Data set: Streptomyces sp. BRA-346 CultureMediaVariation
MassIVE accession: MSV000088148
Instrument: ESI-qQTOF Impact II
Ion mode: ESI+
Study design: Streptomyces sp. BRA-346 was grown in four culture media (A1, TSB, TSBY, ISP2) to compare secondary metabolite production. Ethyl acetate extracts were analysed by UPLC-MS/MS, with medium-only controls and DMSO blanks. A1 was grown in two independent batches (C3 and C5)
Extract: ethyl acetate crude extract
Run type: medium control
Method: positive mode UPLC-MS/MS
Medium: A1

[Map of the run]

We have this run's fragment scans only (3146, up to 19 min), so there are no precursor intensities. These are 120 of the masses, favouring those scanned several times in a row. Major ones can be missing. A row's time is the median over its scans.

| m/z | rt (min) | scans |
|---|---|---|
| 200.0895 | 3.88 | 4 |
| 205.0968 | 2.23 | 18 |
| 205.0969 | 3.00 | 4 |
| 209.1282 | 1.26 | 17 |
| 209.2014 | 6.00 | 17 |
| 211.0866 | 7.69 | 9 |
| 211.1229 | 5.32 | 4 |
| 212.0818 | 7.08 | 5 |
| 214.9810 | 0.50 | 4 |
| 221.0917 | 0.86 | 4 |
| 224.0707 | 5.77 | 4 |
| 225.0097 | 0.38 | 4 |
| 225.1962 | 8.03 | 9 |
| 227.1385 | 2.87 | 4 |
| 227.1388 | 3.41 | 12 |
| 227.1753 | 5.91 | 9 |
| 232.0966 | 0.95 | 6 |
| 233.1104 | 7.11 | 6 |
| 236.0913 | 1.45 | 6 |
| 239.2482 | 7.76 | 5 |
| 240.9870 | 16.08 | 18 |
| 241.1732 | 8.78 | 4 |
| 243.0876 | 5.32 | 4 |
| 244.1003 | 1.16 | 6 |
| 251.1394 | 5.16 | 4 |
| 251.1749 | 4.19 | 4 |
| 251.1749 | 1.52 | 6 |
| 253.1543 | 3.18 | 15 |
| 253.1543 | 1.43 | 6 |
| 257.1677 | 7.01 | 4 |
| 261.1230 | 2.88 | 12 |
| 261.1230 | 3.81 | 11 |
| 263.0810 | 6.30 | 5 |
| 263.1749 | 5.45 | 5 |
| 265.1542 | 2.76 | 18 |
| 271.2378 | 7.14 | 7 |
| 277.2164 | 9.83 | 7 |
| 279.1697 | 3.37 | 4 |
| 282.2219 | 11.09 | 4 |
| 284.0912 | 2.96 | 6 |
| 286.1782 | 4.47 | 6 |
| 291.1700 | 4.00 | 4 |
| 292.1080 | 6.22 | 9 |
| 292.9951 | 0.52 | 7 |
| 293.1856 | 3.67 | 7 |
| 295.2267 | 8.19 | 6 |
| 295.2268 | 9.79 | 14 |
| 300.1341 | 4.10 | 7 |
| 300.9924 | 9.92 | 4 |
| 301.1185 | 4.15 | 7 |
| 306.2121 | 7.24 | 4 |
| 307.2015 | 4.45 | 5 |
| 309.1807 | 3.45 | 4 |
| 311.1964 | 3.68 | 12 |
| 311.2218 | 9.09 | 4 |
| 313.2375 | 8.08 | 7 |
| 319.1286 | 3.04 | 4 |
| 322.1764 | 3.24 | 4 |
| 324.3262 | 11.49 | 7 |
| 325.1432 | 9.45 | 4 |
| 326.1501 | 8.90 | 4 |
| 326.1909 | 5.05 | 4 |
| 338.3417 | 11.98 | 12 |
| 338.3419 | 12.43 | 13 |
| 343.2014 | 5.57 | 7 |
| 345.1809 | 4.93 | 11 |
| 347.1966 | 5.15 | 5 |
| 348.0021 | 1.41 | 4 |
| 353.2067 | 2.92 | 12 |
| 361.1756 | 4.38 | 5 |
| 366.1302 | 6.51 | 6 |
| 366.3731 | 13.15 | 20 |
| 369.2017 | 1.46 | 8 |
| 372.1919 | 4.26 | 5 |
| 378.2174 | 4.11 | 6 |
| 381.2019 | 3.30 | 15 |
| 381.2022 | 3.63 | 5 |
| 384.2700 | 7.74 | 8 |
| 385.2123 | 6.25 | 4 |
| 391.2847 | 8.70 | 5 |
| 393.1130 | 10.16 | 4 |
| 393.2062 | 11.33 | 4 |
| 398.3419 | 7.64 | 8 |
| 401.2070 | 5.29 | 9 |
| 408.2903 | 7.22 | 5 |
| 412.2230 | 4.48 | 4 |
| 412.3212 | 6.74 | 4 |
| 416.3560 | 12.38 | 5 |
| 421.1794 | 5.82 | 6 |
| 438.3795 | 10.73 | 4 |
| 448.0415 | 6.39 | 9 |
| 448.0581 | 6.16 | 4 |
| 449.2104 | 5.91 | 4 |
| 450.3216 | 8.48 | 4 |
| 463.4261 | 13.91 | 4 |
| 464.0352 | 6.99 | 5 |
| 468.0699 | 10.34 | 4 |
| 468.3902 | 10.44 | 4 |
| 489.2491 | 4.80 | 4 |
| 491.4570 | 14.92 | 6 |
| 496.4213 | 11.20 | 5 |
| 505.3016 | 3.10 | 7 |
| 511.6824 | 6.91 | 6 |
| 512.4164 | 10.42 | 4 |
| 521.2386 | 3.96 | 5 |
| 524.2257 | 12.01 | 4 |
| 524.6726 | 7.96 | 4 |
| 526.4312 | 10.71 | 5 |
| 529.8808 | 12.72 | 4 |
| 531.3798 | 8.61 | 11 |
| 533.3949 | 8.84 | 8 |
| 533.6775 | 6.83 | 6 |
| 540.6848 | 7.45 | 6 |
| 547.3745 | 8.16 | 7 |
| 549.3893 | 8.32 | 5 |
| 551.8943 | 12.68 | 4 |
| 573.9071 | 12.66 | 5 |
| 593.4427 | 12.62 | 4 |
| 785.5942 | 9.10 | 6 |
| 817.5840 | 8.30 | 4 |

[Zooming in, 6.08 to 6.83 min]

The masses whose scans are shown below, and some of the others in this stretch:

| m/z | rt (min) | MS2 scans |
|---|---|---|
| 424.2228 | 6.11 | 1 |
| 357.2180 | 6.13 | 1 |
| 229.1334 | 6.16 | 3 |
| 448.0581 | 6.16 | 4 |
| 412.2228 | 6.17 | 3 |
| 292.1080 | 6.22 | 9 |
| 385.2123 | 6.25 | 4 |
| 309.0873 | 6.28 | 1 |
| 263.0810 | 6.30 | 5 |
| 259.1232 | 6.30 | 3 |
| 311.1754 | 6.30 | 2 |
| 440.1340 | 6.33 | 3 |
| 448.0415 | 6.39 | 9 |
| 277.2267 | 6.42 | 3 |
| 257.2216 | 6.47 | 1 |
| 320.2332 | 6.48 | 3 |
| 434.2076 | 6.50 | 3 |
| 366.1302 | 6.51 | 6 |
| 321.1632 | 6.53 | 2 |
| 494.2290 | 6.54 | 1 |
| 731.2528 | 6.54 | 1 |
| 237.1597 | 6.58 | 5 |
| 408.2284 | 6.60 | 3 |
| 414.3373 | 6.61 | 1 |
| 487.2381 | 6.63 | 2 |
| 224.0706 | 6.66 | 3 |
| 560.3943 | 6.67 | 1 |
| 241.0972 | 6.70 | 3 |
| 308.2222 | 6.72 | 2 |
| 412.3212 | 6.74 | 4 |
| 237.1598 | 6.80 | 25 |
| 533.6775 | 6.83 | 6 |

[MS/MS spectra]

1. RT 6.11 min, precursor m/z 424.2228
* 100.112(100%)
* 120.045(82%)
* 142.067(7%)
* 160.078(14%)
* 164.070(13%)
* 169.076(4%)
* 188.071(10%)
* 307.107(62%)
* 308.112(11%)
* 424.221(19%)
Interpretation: Ion C24H30N3O4+, likely [M+H]+ of C24H29N3O4; structure open. Class: Benzene and substituted derivatives.
Assigned peaks:
- 100.112 C6H14N+
- 120.045 C7H6NO+
- 164.070 C9H10NO2+
- 169.076 C11H9N2+
- 188.071 C11H10NO2+
- 424.221 C24H30N3O4+ (precursor)

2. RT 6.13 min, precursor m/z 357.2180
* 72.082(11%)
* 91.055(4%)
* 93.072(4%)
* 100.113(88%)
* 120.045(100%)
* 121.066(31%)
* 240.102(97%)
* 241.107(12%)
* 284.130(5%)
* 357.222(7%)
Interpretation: Ranked ion formulas (unconfirmed): C21H29N2O3+ 0.54. If right, neutral C21H28N2O3, [M+H]+. Assuming C21H29N2O3+: assigned ions: 284.130 C17H18NO3+, 240.102 C15H14NO2+, 121.066 C8H9O+, 120.045 C7H6NO+, 100.113 C6H14N+, 91.055 C7H7+. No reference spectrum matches.

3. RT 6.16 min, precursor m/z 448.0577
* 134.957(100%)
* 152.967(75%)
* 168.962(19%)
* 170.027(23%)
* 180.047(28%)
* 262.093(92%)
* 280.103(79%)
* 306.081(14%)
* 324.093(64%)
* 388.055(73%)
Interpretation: Reads as iron adduct ion (FeC12H26NO11S+).

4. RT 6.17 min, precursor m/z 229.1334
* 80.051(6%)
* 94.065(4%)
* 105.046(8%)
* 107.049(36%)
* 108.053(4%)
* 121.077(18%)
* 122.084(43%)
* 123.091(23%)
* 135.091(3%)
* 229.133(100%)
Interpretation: Ion C14H17N2O+, likely [M+H]+ of C14H16N2O; structure open.
Assigned peaks:
- 80.051 C5H6N+
- 94.065 C6H8N+
- 107.049 C7H7O+
- 121.077 C7H9N2+
- 122.084 C7H10N2+•
- 229.133 C14H17N2O+ (precursor)

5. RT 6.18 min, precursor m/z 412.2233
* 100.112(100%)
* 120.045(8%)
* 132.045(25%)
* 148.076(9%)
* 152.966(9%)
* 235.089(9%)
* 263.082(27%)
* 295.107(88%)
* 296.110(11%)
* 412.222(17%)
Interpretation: Small ions: 100.112 C6H14N+. No formula scored well. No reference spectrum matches.

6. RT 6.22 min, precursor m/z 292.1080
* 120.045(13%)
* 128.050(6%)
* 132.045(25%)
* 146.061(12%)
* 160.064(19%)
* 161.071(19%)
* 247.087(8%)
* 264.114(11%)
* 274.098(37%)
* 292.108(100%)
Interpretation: Ion C17H14N3O2+, likely [M+H]+ of C17H13N3O2; structure open. Class: Diazanaphthalenes.
Assigned peaks:
- 120.045 C7H6NO+
- 128.050 C9H6N+
- 132.045 C8H6NO+
- 146.061 C9H8NO+
- 160.064 C9H8N2O+•
- 161.071 C9H9N2O+
- 247.087 C16H11N2O+ (loss of CH3NO)
- 264.114 C16H14N3O+ (loss of CO)
- 274.098 C17H12N3O+ (loss of H2O)
- 292.108 C17H14N3O2+ (precursor)
Candidates for C17H13N3O2 [M+H]+, with the chance of each:
- O=C1Nc2ccccc2C1Cc1nc2ccccc2c(=O)[nH]1 (in silico), p=0.13
- O=c1c2ccccc2nc2n1C1Nc3ccccc3C1(O)C2, p=0.08
- not listed, p=0.79

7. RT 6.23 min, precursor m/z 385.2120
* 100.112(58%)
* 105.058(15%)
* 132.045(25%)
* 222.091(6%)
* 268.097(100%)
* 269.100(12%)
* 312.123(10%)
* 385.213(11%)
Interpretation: The ion is C22H29N2O4+. Class: Benzene and substituted derivatives.
Assigned peaks:
- 100.112 C6H14N+
- 105.058 C7H7N+•
- 132.045 C8H6NO+
- 222.091 C15H12NO+
- 268.097 C16H14NO3+
- 312.123 C18H18NO4+ (loss of C4H11N)
- 385.213 C22H29N2O4+ (precursor)

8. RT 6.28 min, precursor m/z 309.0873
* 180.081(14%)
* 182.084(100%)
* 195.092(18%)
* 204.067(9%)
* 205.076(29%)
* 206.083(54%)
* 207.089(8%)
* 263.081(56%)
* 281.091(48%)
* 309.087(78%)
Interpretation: Ion C17H13N2O4+, likely [M+H]+ of C17H12N2O4; structure open.
Assigned peaks:
- 180.081 C13H10N+
- 182.084 C12H10N2+•
- 195.092 C13H11N2+
- 204.067 C11H10NO3+
- 205.076 C14H9N2+
- 263.081 C16H11N2O2+ (loss of CH2O2)
- 309.087 C17H13N2O4+ (precursor)
Candidates for C17H12N2O4 [M+H]+, with the chance of each:
- Flazin, O=C(O)c1cc2c([nH]c3ccccc32)c(-c2ccc(CO)o2)n1, p=0.47
- not listed, p=0.53

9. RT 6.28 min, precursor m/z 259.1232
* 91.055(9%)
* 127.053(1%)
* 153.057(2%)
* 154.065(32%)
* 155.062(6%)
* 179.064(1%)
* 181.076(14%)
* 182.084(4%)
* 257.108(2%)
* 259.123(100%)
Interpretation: Ion C18H15N2+, likely [M+H]+ of C18H14N2; structure open.
Assigned peaks:
- 91.055 C7H7+
- 154.065 C11H8N+
- 181.076 C12H9N2+ (loss of C6H6)
- 182.084 C12H10N2+•
- 259.123 C18H15N2+ (precursor)
Candidates for C18H14N2 [M+H]+, with the chance of each:
- 1-benzyl-9H-pyrido[3,4-b]indole, c1ccc(Cc2nccc3c2[nH]c2ccccc23)cc1, p=0.25
- Marinoquinoline C, c1ccc(Cc2nc3ccccc3c3cc[nH]c23)cc1, p=0.08
- not listed, p=0.67

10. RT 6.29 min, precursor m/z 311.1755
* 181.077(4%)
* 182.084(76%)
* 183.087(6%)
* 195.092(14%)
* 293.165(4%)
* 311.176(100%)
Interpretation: Ion C19H23N2O2+, likely [M+H]+ of C19H22N2O2; structure open.
Assigned peaks:
- 181.077 C12H9N2+
- 182.084 C12H10N2+•
- 195.092 C13H11N2+
- 293.165 C19H21N2O+ (loss of H2O)
- 311.176 C19H23N2O2+ (precursor)
Candidates for C19H22N2O2 [M+H]+, with the chance of each:
- O=C(O)CCCCCCCc1nccc2c1[nH]c1ccccc12 (in silico), p=0.17
- not listed, p=0.83

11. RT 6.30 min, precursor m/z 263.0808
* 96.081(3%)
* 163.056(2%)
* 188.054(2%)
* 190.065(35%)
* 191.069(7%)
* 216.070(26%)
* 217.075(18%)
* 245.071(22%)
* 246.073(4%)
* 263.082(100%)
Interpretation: Ion C16H11N2O2+, likely [M+H]+ of C16H10N2O2; structure open.
Assigned peaks:
- 190.065 C14H8N+ (loss of C2H3NO2)
- 216.070 C15H8N2+•
- 245.071 C16H9N2O+ (loss of H2O)
- 263.082 C16H11N2O2+ (precursor)
Candidates for C16H10N2O2 [M+H]+, with the chance of each:
- 5,8-dihydroquinolino[3,4-c]quinoline-6,7-dione, O=c1[nH]c2ccccc2c2c1c(=O)[nH]c1ccccc12, p=0.13
- 6H-indolo[2,3-b]quinoline-4-carboxylic acid, O=C(O)c1cccc2cc3c(nc12)[nH]c1ccccc13, p=0.08
- 5H-indolo[3,2-b]quinoline-11-carboxylic acid, O=C(O)c1c2nc3ccccc3c-2[nH]c2ccccc12, p=0.06
- not listed, p=0.73

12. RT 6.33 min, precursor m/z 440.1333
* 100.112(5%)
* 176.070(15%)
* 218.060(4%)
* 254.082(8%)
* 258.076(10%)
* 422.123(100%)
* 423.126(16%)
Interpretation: Mass differences fit H2O to 422.123. Small ions: 100.112 C6H14N+. Ranked ion formulas (unconfirmed): C21H23NNaO8+ 0.40; C15H26N3O10S+ 0.30. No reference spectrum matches.

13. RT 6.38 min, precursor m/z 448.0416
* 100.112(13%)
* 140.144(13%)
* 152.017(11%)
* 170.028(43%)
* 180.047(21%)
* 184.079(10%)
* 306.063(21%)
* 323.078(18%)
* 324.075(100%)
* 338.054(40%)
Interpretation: Reads as iron adduct ion (FeC17H21O9Na+).

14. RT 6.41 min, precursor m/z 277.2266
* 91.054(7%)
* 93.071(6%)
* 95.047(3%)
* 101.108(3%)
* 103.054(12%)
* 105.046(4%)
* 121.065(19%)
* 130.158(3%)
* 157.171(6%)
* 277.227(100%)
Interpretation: Tentative composition C17H29N2O+.
Assigned peaks:
- 91.054 C7H7+
- 93.071 C7H9+
- 101.108 C5H13N2+
- 103.054 C8H7+
- 105.046 C6H5N2+
- 121.065 C8H9O+
- 157.171 C9H21N2+
- 277.227 C17H29N2O+ (precursor)
Candidates for C17H28N2O [M+H]+, with the chance of each:
- CCCCN(C=NCCc1ccc(O)cc1)CCCC (in silico), p=0.10
- not listed, p=0.90

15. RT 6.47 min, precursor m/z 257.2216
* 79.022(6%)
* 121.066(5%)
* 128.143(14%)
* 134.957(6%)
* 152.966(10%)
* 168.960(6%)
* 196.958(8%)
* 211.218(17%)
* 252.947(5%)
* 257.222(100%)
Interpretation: Tentative composition C14H29N2O2+.

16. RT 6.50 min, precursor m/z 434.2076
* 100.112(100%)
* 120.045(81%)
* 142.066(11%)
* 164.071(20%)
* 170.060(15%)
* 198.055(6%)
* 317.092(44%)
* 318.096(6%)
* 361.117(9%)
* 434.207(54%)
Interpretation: Small ions: 142.066 C10H8N+, 100.112 C6H14N+. No formula scored well. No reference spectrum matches.

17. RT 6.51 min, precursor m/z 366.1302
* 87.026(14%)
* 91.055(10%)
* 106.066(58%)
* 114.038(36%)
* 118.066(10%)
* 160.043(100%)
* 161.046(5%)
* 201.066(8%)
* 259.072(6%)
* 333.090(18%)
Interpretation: Small ions: 118.066 C8H8N+, 106.066 C7H8N+, 91.055 C7H7+. Ranked ion formulas (unconfirmed): C17H24N3O2S2+ 0.27. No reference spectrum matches.

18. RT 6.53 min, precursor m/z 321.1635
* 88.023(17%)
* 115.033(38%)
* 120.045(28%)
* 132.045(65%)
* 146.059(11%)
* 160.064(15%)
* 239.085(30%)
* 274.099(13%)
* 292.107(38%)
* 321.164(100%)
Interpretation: No formula scored well. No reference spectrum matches.

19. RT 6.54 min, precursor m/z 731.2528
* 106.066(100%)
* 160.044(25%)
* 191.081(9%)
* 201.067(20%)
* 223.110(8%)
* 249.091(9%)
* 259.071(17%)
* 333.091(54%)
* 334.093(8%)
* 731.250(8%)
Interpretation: Ion C33H43N6O9S2+, likely [M+H]+ of C33H42N6O9S2; structure open. Class: Carboxylic acids and derivatives.
Assigned peaks:
- 106.066 C7H8N+
- 160.044 C6H10NO2S+
- 223.110 C11H15N2O3+
- 731.250 C33H43N6O9S2+ (precursor)
Candidates for C33H42N6O9S2 [M+H]+, with the chance of each:
- COC(=O)C(NC(=O)C(NC(=O)C(NC(=O)C(N)c1ccccc1)C1NC(C(=O)O)C(C)(C)S1)c1ccccc1)C1NC(C(=O)O)C(C)(C)S1 (in silico), p=0.15
- not listed, p=0.85

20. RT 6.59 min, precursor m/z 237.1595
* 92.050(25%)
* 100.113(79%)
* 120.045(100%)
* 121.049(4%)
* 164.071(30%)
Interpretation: [M+H]+, C13H20N2O2, CCN(CC)CCOC(=O)c1ccc(N)cc1, Procaine [level 2]. Class: Benzenoids > Benzene and substituted derivatives.
Assigned peaks:
- 92.050 C6H6N+
- 100.113 C6H14N+
- 120.045 C7H6NO+
- 164.071 C9H10NO2+ (loss of C4H11N)

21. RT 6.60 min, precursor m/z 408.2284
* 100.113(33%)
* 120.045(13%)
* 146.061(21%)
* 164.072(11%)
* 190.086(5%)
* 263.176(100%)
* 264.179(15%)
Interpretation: Ion C24H30N3O3+; neutral C24H29N3O3, RDBE 12; structure open.
Assigned peaks:
- 100.113 C6H14N+
- 120.045 C7H6NO+
- 146.061 C9H8NO+
- 164.072 C9H10NO2+
- 190.086 C11H12NO2+
- 263.176 C15H23N2O2+

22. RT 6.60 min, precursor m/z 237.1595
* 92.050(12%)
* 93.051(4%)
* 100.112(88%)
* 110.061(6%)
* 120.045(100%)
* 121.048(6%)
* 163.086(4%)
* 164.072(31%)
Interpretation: [M+H]+ of Procaine (C13H20N2O2); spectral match. Nc1ccc(C(=O)OCCN(CC)CC)cc1. Compound class: Benzenoids > Benzene and substituted derivatives.
Assigned peaks:
- 92.050 C6H6N+
- 100.112 C6H14N+
- 120.045 C7H6NO+
- 164.072 C9H10NO2+ (loss of C4H11N)

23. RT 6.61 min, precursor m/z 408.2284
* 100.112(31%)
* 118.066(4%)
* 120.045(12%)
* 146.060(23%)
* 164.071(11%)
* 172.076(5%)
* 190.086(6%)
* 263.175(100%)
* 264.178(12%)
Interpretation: Ranked ion formulas (unconfirmed): C24H30N3O3+ 0.86. If right, neutral C24H29N3O3, [M+H]+. Assuming C24H30N3O3+: assigned ions: 263.175 C15H23N2O2+, 190.086 C11H12NO2+, 172.076 C11H10NO+, 164.071 C9H10NO2+, 146.060 C9H8NO+, 120.045 C7H6NO+, 118.066 C8H8N+, 100.112 C6H14N+. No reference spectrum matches.

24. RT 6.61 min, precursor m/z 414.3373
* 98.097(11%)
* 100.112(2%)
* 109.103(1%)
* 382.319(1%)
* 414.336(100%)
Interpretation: Tentative composition C27H44NO2+. Class: Steroids and steroid derivatives.
Assigned peaks:
- 98.097 C6H12N+
- 100.112 C6H14N+
- 414.336 C27H44NO2+ (precursor)
Candidates for C27H43NO2 [M+H]+, with the chance of each:
- Ziebeimine, CC1CCC2C(C)C3=C(CN2C1)C1CC2C(CC(O)C4CC(O)CCC42C)C1CC3, p=0.33
- Veralkamine, CC1CCC(C(C)C2(C)C3=CCC4C(CC=C5CC(O)CCC54C)C3CC2O)NC1, p=0.12
- not listed, p=0.55

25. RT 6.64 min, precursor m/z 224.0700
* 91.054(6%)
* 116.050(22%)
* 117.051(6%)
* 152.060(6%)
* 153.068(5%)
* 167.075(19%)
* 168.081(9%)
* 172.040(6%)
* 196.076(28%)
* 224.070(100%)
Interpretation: The ion is C14H10NO2+.
Assigned peaks:
- 116.050 C8H6N+
- 172.040 C10H6NO2+ (loss of C4H4)
- 196.076 C13H10NO+ (loss of CO)
- 224.070 C14H10NO2+ (precursor)

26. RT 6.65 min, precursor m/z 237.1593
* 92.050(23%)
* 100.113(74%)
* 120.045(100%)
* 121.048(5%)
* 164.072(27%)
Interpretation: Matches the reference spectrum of Procaine. Formula C13H20N2O2, ion [M+H]+, structure CCN(CC)CCOC(=O)c1ccc(N)cc1. Belongs to Benzenoids > Benzene and substituted derivatives.
Assigned peaks:
- 92.050 C6H6N+
- 100.113 C6H14N+
- 120.045 C7H6NO+
- 164.072 C9H10NO2+ (loss of C4H11N)

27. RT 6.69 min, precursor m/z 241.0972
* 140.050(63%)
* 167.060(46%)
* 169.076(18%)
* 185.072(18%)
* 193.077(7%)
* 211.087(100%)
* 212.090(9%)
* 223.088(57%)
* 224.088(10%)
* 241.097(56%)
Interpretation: Ion C14H13N2O2+, likely [M+H]+ of C14H12N2O2; structure open.
Assigned peaks:
- 140.050 C10H6N+
- 167.060 C11H7N2+ (loss of C3H6O2)
- 169.076 C11H9N2+ (loss of C3H4O2)
- 185.072 C11H9N2O+ (loss of C3H4O)
- 193.077 C13H9N2+ (loss of CH4O2)
- 211.087 C13H11N2O+ (loss of CH2O)
- 223.088 C14H11N2O+ (loss of H2O)
- 241.097 C14H13N2O2+ (precursor)
Candidates for C14H12N2O2 [M+H]+, with the chance of each:
- 3-hydroxy-1-(9H-pyrido[3,4-b]indol-1-yl)propan-1-one, O=C(CCO)c1nccc2c1[nH]c1ccccc12 (in silico), p=0.19
- not listed, p=0.81

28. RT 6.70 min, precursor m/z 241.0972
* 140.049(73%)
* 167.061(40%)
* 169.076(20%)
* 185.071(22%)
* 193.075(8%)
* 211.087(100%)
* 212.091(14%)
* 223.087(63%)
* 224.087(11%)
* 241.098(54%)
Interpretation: Ion C14H13N2O2+, likely [M+H]+ of C14H12N2O2; structure open.
Assigned peaks:
- 140.049 C10H6N+
- 167.061 C11H7N2+ (loss of C3H6O2)
- 169.076 C11H9N2+ (loss of C3H4O2)
- 185.071 C11H9N2O+ (loss of C3H4O)
- 211.087 C13H11N2O+ (loss of CH2O)
- 223.087 C14H11N2O+ (loss of H2O)
- 241.098 C14H13N2O2+ (precursor)
Candidates for C14H12N2O2 [M+H]+, with the chance of each:
- 3-hydroxy-1-(9H-pyrido[3,4-b]indol-1-yl)propan-1-one, O=C(CCO)c1nccc2c1[nH]c1ccccc12 (in silico), p=0.19
- not listed, p=0.81

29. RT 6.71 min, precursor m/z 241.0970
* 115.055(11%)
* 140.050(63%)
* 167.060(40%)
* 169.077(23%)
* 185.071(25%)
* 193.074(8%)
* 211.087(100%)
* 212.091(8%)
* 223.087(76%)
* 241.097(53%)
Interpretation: Ion C14H13N2O2+, likely [M+H]+ of C14H12N2O2; structure open.
Assigned peaks:
- 115.055 C9H7+
- 140.050 C10H6N+
- 167.060 C11H7N2+ (loss of C3H6O2)
- 169.077 C11H9N2+ (loss of C3H4O2)
- 185.071 C11H9N2O+ (loss of C3H4O)
- 211.087 C13H11N2O+ (loss of CH2O)
- 223.087 C14H11N2O+ (loss of H2O)
- 241.097 C14H13N2O2+ (precursor)
Candidates for C14H12N2O2 [M+H]+, with the chance of each:
- 3-hydroxy-1-(9H-pyrido[3,4-b]indol-1-yl)propan-1-one, O=C(CCO)c1nccc2c1[nH]c1ccccc12 (in silico), p=0.19
- not listed, p=0.81

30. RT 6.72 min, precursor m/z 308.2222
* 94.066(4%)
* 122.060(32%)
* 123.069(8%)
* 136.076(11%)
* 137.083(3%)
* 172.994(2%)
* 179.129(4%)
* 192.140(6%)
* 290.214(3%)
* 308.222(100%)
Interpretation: Ion C18H30NO3+, likely [M+H]+ of C18H29NO3; structure open. Class: Pyridines and derivatives.
Assigned peaks:
- 94.066 C6H8N+
- 122.060 C7H8NO+
- 123.069 C7H9NO+•
- 136.076 C8H10NO+
- 290.214 C18H28NO2+ (loss of H2O)
- 308.222 C18H30NO3+ (precursor)
Candidates for C18H29NO3 [M+H]+, with the chance of each:
- 1-hydroxy-12-(5-hydroxy-6-methylpyridin-2-yl)dodecan-6-one, Cc1nc(CCCCCCC(=O)CCCCCO)ccc1O, p=0.25
- Cc1ccc(O)c(CCCCCCCCCCCC(=O)O)n1 (in silico), p=0.05
- not listed, p=0.70

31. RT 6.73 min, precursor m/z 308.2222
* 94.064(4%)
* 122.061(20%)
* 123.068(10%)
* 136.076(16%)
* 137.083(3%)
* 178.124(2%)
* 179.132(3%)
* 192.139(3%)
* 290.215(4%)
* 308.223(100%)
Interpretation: Ion C18H30NO3+, likely [M+H]+ of C18H29NO3; structure open. Class: Pyridines and derivatives.
Assigned peaks:
- 94.064 C6H8N+
- 122.061 C7H8NO+
- 123.068 C7H9NO+•
- 136.076 C8H10NO+
- 137.083 C8H11NO+•
- 178.124 C11H16NO+
- 179.132 C11H17NO+•
- 192.139 C12H18NO+
- 308.223 C18H30NO3+ (precursor)
Candidates for C18H29NO3 [M+H]+, with the chance of each:
- 1-hydroxy-12-(5-hydroxy-6-methylpyridin-2-yl)dodecan-6-one, Cc1nc(CCCCCCC(=O)CCCCCO)ccc1O, p=0.25
- Cc1ccc(O)c(CCCCCCCCCCCC(=O)O)n1 (in silico), p=0.05
- not listed, p=0.70

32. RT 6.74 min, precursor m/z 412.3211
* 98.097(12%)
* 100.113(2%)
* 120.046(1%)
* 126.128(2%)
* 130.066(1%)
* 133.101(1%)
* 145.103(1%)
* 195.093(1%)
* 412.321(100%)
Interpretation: The ion is C27H42NO2+.
Assigned peaks:
- 98.097 C6H12N+
- 100.113 C6H14N+
- 126.128 C8H16N+
- 130.066 C9H8N+
- 133.101 C10H13+
- 412.321 C27H42NO2+ (precursor)

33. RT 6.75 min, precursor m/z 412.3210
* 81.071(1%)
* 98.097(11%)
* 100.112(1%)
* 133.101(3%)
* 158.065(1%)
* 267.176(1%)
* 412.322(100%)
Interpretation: The ion is C27H42NO2+.
Assigned peaks:
- 81.071 C6H9+
- 98.097 C6H12N+
- 100.112 C6H14N+
- 133.101 C10H13+
- 267.176 C19H23O+
- 412.322 C27H42NO2+ (precursor)

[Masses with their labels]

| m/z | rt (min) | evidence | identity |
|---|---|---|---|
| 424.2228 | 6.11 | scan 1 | probably C24H29N3O4 [M+H]+ |
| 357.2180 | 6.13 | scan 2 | unassigned |
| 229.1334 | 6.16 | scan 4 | probably C14H16N2O [M+H]+ |
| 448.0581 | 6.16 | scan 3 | probably an iron adduct ion |
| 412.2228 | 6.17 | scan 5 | unassigned |
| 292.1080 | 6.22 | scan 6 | probably C17H13N3O2 [M+H]+ |
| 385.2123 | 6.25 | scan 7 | C22H29N2O4+ |
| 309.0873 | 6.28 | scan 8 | probably C17H12N2O4 [M+H]+ |
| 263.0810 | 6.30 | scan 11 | probably C16H10N2O2 [M+H]+ |
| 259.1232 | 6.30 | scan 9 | probably C18H14N2 [M+H]+ |
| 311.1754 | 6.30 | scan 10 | probably C19H22N2O2 [M+H]+ |
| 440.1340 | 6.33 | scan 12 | unassigned |
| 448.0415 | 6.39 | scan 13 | probably an iron adduct ion |
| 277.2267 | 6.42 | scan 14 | tentatively C17H29N2O+ |
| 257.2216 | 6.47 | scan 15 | tentatively C14H29N2O2+ |
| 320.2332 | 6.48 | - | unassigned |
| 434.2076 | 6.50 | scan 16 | unassigned |
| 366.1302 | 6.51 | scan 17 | unassigned |
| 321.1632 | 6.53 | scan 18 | unassigned |
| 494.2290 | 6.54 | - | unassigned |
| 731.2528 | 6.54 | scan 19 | probably C33H42N6O9S2 [M+H]+ |
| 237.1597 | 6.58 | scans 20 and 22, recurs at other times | putatively Procaine, C13H20N2O2 [M+H]+ (perhaps background, or a peak's tail) |
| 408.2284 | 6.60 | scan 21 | C24H30N3O3+ |
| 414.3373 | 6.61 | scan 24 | tentatively C27H44NO2+ |
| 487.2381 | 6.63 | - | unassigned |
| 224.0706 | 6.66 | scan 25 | C14H10NO2+ |
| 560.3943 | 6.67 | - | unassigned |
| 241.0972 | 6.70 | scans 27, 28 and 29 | probably C14H12N2O2 [M+H]+ |
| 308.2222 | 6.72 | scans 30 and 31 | probably C18H29NO3 [M+H]+ |
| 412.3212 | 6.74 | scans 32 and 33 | C27H42NO2+ |
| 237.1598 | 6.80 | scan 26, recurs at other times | putatively Procaine, C13H20N2O2 [M+H]+ (perhaps background, or a peak's tail) |
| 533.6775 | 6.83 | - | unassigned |